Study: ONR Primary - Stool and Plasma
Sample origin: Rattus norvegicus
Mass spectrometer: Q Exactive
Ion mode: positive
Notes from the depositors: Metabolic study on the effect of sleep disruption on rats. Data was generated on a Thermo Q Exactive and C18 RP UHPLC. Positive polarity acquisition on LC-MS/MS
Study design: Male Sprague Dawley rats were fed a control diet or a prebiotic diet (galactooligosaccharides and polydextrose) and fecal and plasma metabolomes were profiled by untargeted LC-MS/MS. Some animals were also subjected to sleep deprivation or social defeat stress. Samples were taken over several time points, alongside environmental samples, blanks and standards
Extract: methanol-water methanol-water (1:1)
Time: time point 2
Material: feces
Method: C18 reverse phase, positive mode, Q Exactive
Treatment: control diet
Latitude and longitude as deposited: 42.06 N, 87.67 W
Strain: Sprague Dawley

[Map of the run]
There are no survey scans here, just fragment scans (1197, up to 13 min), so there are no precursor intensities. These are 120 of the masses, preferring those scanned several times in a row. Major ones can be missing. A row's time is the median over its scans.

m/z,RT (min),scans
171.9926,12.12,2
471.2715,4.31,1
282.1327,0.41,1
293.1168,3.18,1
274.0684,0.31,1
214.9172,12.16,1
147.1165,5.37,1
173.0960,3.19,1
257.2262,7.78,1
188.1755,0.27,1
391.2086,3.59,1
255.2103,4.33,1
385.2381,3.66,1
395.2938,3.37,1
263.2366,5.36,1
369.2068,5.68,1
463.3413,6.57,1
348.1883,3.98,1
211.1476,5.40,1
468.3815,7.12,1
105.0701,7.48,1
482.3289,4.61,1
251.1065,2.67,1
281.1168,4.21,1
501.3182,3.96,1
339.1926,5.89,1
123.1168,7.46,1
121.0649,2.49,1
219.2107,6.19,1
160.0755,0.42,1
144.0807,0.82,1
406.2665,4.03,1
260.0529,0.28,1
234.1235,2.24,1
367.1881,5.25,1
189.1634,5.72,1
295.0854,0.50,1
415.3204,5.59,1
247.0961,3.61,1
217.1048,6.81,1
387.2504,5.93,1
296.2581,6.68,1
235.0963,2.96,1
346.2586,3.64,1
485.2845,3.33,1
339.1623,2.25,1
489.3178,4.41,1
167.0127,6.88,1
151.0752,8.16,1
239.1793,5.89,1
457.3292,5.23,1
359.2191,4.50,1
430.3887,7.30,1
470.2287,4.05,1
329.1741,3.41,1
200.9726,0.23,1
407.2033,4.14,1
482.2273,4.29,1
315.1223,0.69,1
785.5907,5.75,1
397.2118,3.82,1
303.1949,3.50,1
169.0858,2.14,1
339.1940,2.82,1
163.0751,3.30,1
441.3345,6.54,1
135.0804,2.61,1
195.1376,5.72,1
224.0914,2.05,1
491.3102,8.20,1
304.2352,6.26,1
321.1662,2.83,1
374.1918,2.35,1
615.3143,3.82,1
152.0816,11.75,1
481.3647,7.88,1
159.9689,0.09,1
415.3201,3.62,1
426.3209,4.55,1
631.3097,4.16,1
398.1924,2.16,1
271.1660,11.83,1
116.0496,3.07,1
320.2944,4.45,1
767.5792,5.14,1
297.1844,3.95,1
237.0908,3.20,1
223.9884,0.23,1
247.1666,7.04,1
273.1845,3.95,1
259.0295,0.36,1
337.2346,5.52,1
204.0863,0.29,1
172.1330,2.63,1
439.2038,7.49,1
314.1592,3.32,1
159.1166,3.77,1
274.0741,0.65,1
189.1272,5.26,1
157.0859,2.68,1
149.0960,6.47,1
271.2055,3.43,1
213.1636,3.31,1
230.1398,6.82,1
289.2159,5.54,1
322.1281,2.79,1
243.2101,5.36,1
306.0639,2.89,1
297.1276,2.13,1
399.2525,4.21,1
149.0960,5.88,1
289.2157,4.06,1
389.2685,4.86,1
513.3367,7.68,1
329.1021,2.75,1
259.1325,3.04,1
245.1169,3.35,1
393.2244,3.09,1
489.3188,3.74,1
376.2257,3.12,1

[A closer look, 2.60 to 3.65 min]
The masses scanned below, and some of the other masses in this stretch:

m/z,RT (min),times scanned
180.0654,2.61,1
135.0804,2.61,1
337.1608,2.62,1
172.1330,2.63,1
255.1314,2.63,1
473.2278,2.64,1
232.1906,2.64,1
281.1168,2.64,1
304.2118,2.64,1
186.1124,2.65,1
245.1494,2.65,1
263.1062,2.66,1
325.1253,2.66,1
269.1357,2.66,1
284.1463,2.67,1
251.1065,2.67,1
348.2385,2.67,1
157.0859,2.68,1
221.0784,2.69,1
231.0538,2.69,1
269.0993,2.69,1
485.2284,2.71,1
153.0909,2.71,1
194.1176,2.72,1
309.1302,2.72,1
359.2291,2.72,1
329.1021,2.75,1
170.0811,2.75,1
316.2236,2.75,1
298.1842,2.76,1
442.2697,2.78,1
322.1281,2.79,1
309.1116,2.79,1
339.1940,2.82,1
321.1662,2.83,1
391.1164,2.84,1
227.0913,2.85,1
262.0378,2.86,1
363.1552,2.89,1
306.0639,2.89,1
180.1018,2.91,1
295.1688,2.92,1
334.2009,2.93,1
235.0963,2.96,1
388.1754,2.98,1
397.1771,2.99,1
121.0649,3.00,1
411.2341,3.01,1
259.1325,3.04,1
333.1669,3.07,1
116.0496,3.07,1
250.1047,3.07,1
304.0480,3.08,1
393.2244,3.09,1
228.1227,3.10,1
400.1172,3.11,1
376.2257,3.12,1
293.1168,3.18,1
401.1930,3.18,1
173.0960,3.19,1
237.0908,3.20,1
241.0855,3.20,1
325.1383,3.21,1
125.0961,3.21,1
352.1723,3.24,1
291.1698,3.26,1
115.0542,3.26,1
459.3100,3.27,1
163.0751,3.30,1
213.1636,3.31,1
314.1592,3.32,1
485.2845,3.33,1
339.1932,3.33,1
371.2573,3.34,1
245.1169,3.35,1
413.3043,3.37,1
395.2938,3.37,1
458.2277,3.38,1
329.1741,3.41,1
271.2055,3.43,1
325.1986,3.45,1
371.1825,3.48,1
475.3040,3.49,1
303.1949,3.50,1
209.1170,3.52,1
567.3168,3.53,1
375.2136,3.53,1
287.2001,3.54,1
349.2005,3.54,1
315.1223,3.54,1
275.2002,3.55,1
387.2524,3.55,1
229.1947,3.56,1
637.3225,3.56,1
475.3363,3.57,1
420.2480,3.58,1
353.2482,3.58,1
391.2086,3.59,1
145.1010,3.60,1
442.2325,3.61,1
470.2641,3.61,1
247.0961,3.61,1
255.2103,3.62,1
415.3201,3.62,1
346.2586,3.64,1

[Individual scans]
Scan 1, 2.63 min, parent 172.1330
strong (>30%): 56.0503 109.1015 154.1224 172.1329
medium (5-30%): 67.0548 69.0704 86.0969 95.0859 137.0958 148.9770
Likely formula C9H17NO2 ([M+H]+, ion C9H18NO2+).
Annotated peaks: 56.0503 C3H6N+; 67.0548 C5H7+; 69.0704 C5H9+; 86.0969 C5H12N+ loss of C4H6O2; 95.0859 C7H11+ loss of C2H7NO2; 109.1015 C8H13+ loss of CH5NO2; 137.0958 C9H13O+ loss of H2O + NH3; 154.1224 C9H16NO+ loss of H2O; 172.1329 precursor

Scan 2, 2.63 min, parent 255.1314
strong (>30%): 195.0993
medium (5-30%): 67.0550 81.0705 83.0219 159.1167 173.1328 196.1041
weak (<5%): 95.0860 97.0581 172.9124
By mass alone: 81.0705 C6H9+. No confident formula. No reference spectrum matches.

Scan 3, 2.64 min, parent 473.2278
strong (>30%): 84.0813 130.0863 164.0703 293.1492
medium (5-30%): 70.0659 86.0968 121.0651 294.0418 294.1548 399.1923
Tentative formulas, best first: C25H33N2O7+ 0.71. If C25H33N2O7+: assigned product ions: 399.1923 C22H27N2O5+, 293.1492 C15H21N2O4+, 164.0703 C9H10NO2+, 130.0863 C6H12NO2+, 121.0651 C8H9O+, 86.0968 C5H12N+, 84.0813 C5H10N+, 70.0659 C4H8N+. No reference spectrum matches.

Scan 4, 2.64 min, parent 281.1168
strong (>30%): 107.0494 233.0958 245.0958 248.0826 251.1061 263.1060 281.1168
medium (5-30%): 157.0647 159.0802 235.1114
Likely formula C18H16O3 ([M+H]+, ion C18H17O3+).
Annotated peaks: 107.0494 C7H7O+; 157.0647 C11H9O+; 159.0802 C11H11O+; 233.0958 C17H13O+ loss of CH4O2; 235.1114 C17H15O+ loss of CH2O2; 245.0958 C18H13O+ loss of 2 H2O; 248.0826 C17H12O2+•; 251.1061 C17H15O2+ loss of CH2O; 281.1168 precursor

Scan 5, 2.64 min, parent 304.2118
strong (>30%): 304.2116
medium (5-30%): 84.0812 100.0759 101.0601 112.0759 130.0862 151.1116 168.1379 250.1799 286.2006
Likely formula C15H29NO5 ([M+H]+, ion C15H30NO5+).
Annotated peaks: 84.0812 C5H10N+; 100.0759 C5H10NO+; 101.0601 C5H9O2+; 112.0759 C6H10NO+; 130.0862 C6H12NO2+; 151.1116 C10H15O+; 168.1379 C10H18NO+; 250.1799 C15H24NO2+ loss of 3 H2O; 304.2116 precursor

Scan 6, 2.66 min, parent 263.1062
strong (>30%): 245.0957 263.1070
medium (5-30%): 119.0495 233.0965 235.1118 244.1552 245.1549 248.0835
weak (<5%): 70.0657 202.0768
Elutes with scan 4, and the two masses fit one molecule, C18H16O3, as [M+H]+ there and [M+H-H2O]+ here. From this scan alone: Neutral losses: H2O to 245.0957, CO to 235.1118, CH2O to 233.0965. By mass alone: 70.0657 C4H8N+. Tentative formulas, best first: C10H19N2O4S+ 0.19. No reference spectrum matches.

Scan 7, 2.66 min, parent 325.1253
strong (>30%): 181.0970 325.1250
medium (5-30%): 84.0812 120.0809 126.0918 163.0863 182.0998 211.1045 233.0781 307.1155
Tentative composition C14H22NaO7+. This ion alone may not settle the call.

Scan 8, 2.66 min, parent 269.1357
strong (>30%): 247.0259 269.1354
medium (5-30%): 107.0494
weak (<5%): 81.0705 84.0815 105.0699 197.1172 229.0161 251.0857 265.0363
By mass alone: 105.0699 C8H9+, 81.0705 C6H9+. No confident formula. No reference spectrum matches.

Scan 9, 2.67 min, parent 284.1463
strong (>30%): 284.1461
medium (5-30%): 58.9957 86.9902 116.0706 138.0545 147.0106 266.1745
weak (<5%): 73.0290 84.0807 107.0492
By mass alone: 116.0706 C5H10NO2+, 84.0807 C5H10N+, 73.0290 C3H5O2+. Possible markers: 84.0807 (lysine or pipecolate immonium). No confident formula. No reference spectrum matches.

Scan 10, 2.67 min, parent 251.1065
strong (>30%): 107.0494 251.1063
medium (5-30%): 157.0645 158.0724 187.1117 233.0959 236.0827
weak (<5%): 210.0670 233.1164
Ion formula C17H15O2+; adduct and structure open.
Annotated peaks: 107.0494 C7H7O+; 157.0645 C11H9O+ loss of C6H6O; 233.0959 C17H13O+ loss of H2O; 251.1063 precursor

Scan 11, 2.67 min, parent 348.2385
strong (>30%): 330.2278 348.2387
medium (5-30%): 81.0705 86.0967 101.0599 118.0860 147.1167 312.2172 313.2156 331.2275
Likely formula C17H33NO6 ([M+H]+, ion C17H34NO6+). A better scan would help confirm this.
Annotated peaks: 81.0705 C6H9+; 86.0967 C5H12N+; 101.0599 C5H9O2+; 118.0860 C5H12NO2+; 147.1167 C11H15+; 312.2172 C17H30NO4+ loss of 2 H2O; 330.2278 C17H32NO5+ loss of H2O; 348.2387 precursor

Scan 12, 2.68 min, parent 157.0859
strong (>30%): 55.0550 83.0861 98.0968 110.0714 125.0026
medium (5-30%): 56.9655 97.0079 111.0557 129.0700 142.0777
Ion formula C8H13O3+; adduct and structure open.

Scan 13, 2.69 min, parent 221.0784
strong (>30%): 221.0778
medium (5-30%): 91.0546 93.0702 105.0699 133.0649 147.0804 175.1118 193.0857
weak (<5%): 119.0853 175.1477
Tentative composition C10H14NaO4+.

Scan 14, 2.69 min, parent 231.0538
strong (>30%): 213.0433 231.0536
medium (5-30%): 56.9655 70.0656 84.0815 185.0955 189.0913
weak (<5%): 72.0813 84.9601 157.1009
Reads as metal adduct ion. A better scan would help confirm this.

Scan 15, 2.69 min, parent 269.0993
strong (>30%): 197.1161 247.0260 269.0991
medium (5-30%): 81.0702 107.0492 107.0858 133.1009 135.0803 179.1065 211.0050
Tentative composition C17H17OS+. This spectrum alone may not be enough to confirm it.

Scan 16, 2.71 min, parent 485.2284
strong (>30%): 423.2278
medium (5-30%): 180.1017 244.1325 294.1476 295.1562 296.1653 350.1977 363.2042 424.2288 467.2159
No confident formula. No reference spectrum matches.

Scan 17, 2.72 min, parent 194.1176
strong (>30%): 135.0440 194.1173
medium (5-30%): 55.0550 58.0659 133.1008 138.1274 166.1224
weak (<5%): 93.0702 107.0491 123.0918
Ion formula C11H16NO2+; adduct and structure open. A better scan would help confirm this.
Annotated peaks: 55.0550 C4H7+; 58.0659 C3H8N+; 93.0702 C7H9+; 107.0491 C7H7O+ loss of C4H9NO; 133.1008 C10H13+ loss of CH3NO2; 135.0440 C8H7O2+ loss of C3H9N; 138.1274 C9H16N+ loss of C2O2; 166.1224 C10H16NO+ loss of CO; 194.1173 precursor

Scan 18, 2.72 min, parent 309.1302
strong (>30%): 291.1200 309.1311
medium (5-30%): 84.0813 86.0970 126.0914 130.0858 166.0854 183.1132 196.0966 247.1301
Ion C12H17N6O4+; neutral C12H16N6O4, RDBE 8; structure open.
Annotated peaks: 84.0813 C5H10N+; 86.0970 C5H12N+; 126.0914 C7H12NO+; 130.0858 C6H12NO2+; 183.1132 C9H15N2O2+; 247.1301 C11H15N6O+ loss of CH2O3; 291.1200 C12H15N6O3+ loss of H2O; 309.1311 precursor

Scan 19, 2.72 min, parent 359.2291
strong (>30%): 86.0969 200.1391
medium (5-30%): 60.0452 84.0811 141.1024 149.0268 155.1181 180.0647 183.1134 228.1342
[M+H]+ of C16H30N4O5; a weak lead is Asn-Ile-Leu, CCC(C)C(NC(=O)C(N)CC(N)=O)C(=O)NC(CC(C)C)C(=O)O or something close to it. Likely class: Polypeptides.
Annotated peaks: 60.0452 C2H6NO+; 84.0811 C5H10N+; 86.0969 C5H12N+; 141.1024 C7H13N2O+; 155.1181 C8H15N2O+; 183.1134 C9H15N2O2+; 200.1391 C9H18N3O2+; 228.1342 C10H18N3O3+

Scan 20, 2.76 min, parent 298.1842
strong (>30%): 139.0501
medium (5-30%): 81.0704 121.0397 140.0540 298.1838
By mass alone: 81.0704 C6H9+. No confident formula. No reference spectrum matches.

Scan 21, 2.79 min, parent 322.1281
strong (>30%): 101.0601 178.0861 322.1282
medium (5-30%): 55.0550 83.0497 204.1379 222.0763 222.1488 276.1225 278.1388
Ion formula C16H20NO6+; adduct and structure open.
Annotated peaks: 55.0550 C4H7+; 83.0497 C5H7O+; 101.0601 C5H9O2+; 178.0861 C10H12NO2+; 204.1379 C13H18NO+; 222.0763 C11H12NO4+; 222.1488 C13H20NO2+ loss of C3O4; 276.1225 C15H18NO4+ loss of CH2O2; 278.1388 C15H20NO4+ loss of CO2; 322.1282 precursor

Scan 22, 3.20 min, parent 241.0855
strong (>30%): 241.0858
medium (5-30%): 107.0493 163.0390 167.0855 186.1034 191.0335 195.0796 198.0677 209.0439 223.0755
Ion formula C15H13O3+; adduct and structure open.
Annotated peaks: 107.0493 C7H7O+; 163.0390 C9H7O3+ loss of C6H6; 167.0855 C13H11+ loss of C2H2O3; 198.0677 C13H10O2+•; 223.0755 C15H11O2+ loss of H2O; 241.0858 precursor

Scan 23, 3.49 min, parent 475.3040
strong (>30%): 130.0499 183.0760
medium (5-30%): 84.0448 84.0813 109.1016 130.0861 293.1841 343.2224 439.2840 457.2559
Neutral losses: 2 H2O to 439.2840. By mass alone: 130.0861 C6H12NO2+, 130.0499 C5H8NO3+, 109.1016 C8H13+, 84.0813 C5H10N+, 84.0448 C4H6NO+. Possible markers: 84.0813 (lysine or pipecolate immonium), 84.0448 (glutamate or glutamine fragment). No confident formula. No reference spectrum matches.

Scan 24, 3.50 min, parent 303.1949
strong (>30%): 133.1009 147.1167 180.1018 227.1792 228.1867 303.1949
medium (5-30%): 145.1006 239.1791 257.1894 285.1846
Ion formula C19H27O3+; adduct and structure open.
Annotated peaks: 133.1009 C10H13+; 145.1006 C11H13+; 147.1167 C11H15+; 227.1792 C17H23+ loss of C2H4O3; 228.1867 C17H24+•; 239.1791 C18H23+ loss of CH2O2 + H2O; 257.1894 C18H25O+ loss of CH2O2; 285.1846 C19H25O2+ loss of H2O; 303.1949 precursor

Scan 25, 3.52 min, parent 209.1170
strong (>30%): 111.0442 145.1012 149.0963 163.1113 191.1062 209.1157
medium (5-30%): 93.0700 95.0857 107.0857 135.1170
Neutral losses: H2O to 191.1062, CH2O2 to 163.1113, C2H4O2 to 149.0963, CH2O2 + H2O to 145.1012. By mass alone: 149.0963 C10H13O+, 145.1012 C11H13+, 135.1170 C10H15+, 111.0442 C6H7O2+, 107.0857 C8H11+, 95.0857 C7H11+, 93.0700 C7H9+. No confident formula. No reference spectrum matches.

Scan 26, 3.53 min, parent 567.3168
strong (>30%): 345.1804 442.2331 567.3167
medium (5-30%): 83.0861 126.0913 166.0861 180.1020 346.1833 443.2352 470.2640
By mass alone: 126.0913 C7H12NO+, 83.0861 C6H11+. No confident formula. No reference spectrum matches.

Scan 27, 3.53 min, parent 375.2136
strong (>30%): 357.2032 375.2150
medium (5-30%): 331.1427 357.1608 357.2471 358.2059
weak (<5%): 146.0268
Likely formula C20H32O5 ([M+Na]+, ion C20H32NaO5+). A better scan would help confirm this.
Annotated peaks: 357.2032 C20H30NaO4+ loss of H2O; 375.2150 precursor
Structure candidates for C20H32O5 [M+Na]+, most likely first: Prostaglandin E2, CCCCCC(O)C=CC1C(O)CC(=O)C1CC=CCCCC(=O)O 40%; PGI2, CCCCCC(O)C=CC1C(O)CC2OC(=CCCCC(=O)O)CC21 21%; PGD2 (LMFA03010004), CCCCCC(O)C=CC1C(=O)CC(O)C1CC=CCCCC(=O)O 8%; Prostaglandin H2, CCCCCC(O)C=CC1C2CC(OO2)C1CC=CCCCC(=O)O 3%; not listed 28%

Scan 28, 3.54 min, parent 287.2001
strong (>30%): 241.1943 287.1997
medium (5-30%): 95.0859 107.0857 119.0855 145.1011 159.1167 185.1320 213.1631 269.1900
Neutral losses: H2O to 269.1900, CH2O2 to 241.1943. By mass alone: 159.1167 C12H15+, 145.1011 C11H13+, 119.0855 C9H11+, 107.0857 C8H11+, 95.0859 C7H11+. No confident formula. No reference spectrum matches.

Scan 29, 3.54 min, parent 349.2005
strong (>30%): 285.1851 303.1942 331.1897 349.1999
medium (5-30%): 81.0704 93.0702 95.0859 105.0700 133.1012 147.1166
Likely formula C20H28O5 ([M+H]+, ion C20H29O5+).
Annotated peaks: 81.0704 C6H9+; 93.0702 C7H9+; 95.0859 C7H11+; 105.0700 C8H9+; 133.1012 C10H13+; 147.1166 C11H15+; 285.1851 C19H25O2+ loss of CH2O2 + H2O; 331.1897 C20H27O4+ loss of H2O; 349.1999 precursor

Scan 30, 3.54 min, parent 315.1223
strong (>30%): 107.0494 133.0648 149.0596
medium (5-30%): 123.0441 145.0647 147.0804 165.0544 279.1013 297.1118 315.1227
Likely formula C18H18O5 ([M+H]+, ion C18H19O5+). Likely class: Furanoid lignans.
Annotated peaks: 107.0494 C7H7O+; 123.0441 C7H7O2+; 133.0648 C9H9O+; 145.0647 C10H9O+; 147.0804 C10H11O+; 149.0596 C9H9O2+; 165.0544 C9H9O3+; 279.1013 C18H15O3+ loss of 2 H2O; 297.1118 C18H17O4+ loss of H2O; 315.1227 precursor
Structure candidates for C18H18O5 [M+H]+, most likely first: 5-Hydroxyenterolactone, O=C1OCC(Cc2cccc(O)c2)C1Cc1cc(O)cc(O)c1 26%; 4'-Hydroxyenterolactone, O=C1OCC(Cc2ccc(O)c(O)c2)C1Cc1cccc(O)c1 10%; 4-Hydroxyenterolactone, O=C1OCC(Cc2cccc(O)c2)C1Cc1ccc(O)c(O)c1 8%; 6'-Hydroxyenterolactone, O=C1OCC(Cc2cc(O)ccc2O)C1Cc1cccc(O)c1 4%; 6-Hydroxyenterolactone, O=C1OCC(Cc2cccc(O)c2)C1Cc1cc(O)ccc1O 4%; not listed 48%

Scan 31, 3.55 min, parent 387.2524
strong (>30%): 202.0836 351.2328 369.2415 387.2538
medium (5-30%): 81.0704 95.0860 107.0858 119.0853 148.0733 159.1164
Neutral losses: 2 H2O to 351.2328. By mass alone: 119.0853 C9H11+, 107.0858 C8H11+, 95.0860 C7H11+, 81.0704 C6H9+. No confident formula. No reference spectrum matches.

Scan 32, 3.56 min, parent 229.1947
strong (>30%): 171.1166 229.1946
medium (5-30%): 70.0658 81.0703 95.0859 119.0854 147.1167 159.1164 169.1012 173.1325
Neutral losses: C4H8 to 173.1325. By mass alone: 173.1325 C13H17+, 171.1166 C13H15+, 147.1167 C11H15+, 119.0854 C9H11+, 95.0859 C7H11+, 81.0703 C6H9+. No confident formula. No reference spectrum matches.

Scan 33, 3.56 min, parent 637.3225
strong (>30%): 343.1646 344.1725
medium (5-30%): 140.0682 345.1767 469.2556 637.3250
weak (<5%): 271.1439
Tentative composition C34H45N4O8+. This ion alone may not settle the call.
Annotated peaks: 271.1439 C16H19N2O2+; 343.1646 C19H23N2O4+; 344.1725 C19H24N2O4+•; 469.2556 C23H37N2O8+; 637.3250 precursor

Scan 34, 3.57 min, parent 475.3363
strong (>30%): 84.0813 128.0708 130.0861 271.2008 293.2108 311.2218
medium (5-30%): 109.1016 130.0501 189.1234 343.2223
Tentative composition C24H47N2O7+.
Annotated peaks: 84.0813 C5H10N+; 109.1016 C8H13+; 128.0708 C6H10NO2+; 130.0501 C5H8NO3+; 130.0861 C6H12NO2+; 189.1234 C8H17N2O3+; 311.2218 C18H31O4+; 343.2223 C17H31N2O5+

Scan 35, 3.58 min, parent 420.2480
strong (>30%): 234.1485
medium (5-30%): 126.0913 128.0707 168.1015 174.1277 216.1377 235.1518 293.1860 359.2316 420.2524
Tentative composition C22H34N3O5+.
Annotated peaks: 126.0913 C7H12NO+; 128.0707 C6H10NO2+; 168.1015 C9H14NO2+; 174.1277 C12H16N+; 216.1377 C14H18NO+; 234.1485 C14H20NO2+; 293.1860 C16H25N2O3+; 420.2524 precursor

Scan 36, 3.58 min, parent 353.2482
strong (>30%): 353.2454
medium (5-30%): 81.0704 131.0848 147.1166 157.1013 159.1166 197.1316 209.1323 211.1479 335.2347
By mass alone: 159.1166 C12H15+, 157.1013 C12H13+, 147.1166 C11H15+, 81.0704 C6H9+. No confident formula. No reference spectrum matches.

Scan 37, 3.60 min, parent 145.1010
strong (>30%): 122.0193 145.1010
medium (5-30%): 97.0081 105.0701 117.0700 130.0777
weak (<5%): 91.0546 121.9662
Ion formula C11H13+; adduct and structure open.

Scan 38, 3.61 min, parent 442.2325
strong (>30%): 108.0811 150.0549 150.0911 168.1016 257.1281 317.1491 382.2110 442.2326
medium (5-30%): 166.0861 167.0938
Tentative composition C24H32N3O5+.
Annotated peaks: 108.0811 C7H10N+; 150.0549 C8H8NO2+; 150.0911 C9H12NO+; 166.0861 C9H12NO2+; 167.0938 C9H13NO2+•; 168.1016 C9H14NO2+; 257.1281 C15H17N2O2+; 317.1491 C17H21N2O4+; 442.2326 precursor

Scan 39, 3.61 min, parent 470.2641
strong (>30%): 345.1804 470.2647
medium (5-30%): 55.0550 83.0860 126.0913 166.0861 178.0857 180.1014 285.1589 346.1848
Tentative composition C26H36N3O5+. May be an in-source fragment.
Annotated peaks: 55.0550 C4H7+; 83.0860 C6H11+; 126.0913 C7H12NO+; 166.0861 C9H12NO2+; 178.0857 C10H12NO2+; 180.1014 C10H14NO2+; 345.1804 C19H25N2O4+; 470.2647 precursor

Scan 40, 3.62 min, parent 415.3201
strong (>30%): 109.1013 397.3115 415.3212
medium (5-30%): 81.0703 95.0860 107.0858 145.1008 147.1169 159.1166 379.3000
Neutral losses: H2O to 397.3115, 2 H2O to 379.3000. By mass alone: 159.1166 C12H15+, 147.1169 C11H15+, 109.1013 C8H13+, 107.0858 C8H11+, 95.0860 C7H11+, 81.0703 C6H9+. No confident formula. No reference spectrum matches.

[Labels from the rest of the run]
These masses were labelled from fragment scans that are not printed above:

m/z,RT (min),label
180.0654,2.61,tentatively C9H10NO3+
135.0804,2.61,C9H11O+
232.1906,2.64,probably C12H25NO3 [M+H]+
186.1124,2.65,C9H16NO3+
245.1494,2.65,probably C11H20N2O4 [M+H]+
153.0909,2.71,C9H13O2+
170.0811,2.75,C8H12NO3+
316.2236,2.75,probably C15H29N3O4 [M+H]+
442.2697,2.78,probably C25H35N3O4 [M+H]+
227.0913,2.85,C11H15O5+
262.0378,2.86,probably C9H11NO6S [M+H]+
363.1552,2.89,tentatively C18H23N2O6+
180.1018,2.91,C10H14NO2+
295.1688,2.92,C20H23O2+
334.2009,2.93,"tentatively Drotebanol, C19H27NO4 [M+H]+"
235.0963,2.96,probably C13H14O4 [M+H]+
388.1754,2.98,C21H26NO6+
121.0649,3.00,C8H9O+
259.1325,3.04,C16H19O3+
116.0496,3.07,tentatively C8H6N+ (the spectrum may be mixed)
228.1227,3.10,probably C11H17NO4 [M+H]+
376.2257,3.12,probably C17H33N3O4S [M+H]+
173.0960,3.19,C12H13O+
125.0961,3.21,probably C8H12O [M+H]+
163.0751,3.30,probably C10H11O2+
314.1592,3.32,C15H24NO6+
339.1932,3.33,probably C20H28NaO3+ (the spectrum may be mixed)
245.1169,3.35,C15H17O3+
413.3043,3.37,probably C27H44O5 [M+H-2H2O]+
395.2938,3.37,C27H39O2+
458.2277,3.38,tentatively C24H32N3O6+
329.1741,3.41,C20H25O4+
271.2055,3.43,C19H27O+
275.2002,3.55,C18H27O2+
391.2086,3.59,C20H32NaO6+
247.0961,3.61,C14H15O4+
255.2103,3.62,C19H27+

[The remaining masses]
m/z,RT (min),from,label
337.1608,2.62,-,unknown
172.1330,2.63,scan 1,probably C9H17NO2 [M+H]+
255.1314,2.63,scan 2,unknown
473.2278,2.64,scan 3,unknown
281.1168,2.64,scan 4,probably C18H16O3 [M+H]+
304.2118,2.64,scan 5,probably C15H29NO5 [M+H]+
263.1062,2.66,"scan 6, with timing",probably [M+H-H2O]+ of the molecule that gives 281.1168 (C18H16O3)
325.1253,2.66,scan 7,tentatively C14H22NaO7+
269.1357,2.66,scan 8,unknown
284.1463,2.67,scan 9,unknown
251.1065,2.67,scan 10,C17H15O2+
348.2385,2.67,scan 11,probably C17H33NO6 [M+H]+
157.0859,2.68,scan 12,probably C8H13O3+
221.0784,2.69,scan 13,tentatively C10H14NaO4+
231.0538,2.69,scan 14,probably a metal adduct ion
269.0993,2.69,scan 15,tentatively C17H17OS+
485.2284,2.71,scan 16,unknown
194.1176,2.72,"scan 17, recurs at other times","probably C11H16NO2+ (perhaps background, or a peak's tail)"
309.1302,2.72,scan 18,C12H17N6O4+
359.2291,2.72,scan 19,"tentatively Asn-Ile-Leu or an isomer, C16H30N4O5 [M+H]+"
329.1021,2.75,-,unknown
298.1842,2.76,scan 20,unknown
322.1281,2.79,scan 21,C16H20NO6+
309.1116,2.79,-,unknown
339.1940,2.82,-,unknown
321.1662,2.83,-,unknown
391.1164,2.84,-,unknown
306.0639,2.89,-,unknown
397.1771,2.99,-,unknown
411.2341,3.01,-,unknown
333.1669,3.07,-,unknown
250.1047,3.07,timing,probably [M+Na]+ of the molecule that gives 228.1227 (C11H17NO4)
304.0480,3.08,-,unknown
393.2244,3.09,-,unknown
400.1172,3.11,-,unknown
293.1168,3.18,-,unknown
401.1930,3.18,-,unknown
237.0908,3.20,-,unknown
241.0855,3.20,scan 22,C15H13O3+
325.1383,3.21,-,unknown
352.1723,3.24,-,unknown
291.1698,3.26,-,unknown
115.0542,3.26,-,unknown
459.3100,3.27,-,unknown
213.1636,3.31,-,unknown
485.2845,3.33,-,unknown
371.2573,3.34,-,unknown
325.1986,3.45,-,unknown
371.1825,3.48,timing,probably [M+Na]+ of the molecule that gives 349.2005 (C20H28O5)
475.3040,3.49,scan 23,unknown
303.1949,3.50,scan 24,C19H27O3+
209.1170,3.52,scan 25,unknown
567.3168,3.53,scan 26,unknown
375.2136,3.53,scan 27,probably C20H32O5 [M+Na]+
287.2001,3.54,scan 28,unknown
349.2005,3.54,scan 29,probably C20H28O5 [M+H]+
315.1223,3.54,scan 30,probably C18H18O5 [M+H]+
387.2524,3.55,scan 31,unknown
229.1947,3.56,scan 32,unknown
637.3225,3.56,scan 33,tentatively C34H45N4O8+
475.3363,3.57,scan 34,tentatively C24H47N2O7+
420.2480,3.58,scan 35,tentatively C22H34N3O5+
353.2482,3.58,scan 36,unknown
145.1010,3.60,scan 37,probably C11H13+
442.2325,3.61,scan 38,tentatively C24H32N3O5+
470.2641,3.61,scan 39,tentatively C26H36N3O5+
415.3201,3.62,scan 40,unknown
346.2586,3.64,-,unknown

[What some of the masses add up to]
- At 2.64 min, 2 masses probably come from one molecule, C18H16O3: 281.1168 [M+H]+ and 263.1062 [M+H-H2O]+.
- At 3.10 min, 2 masses probably come from one molecule, C11H17NO4: 228.1227 [M+H]+ and 250.1047 [M+Na]+.
- At 3.54 min, 2 masses probably come from one molecule, C20H28O5: 349.2005 [M+H]+ and 371.1825 [M+Na]+.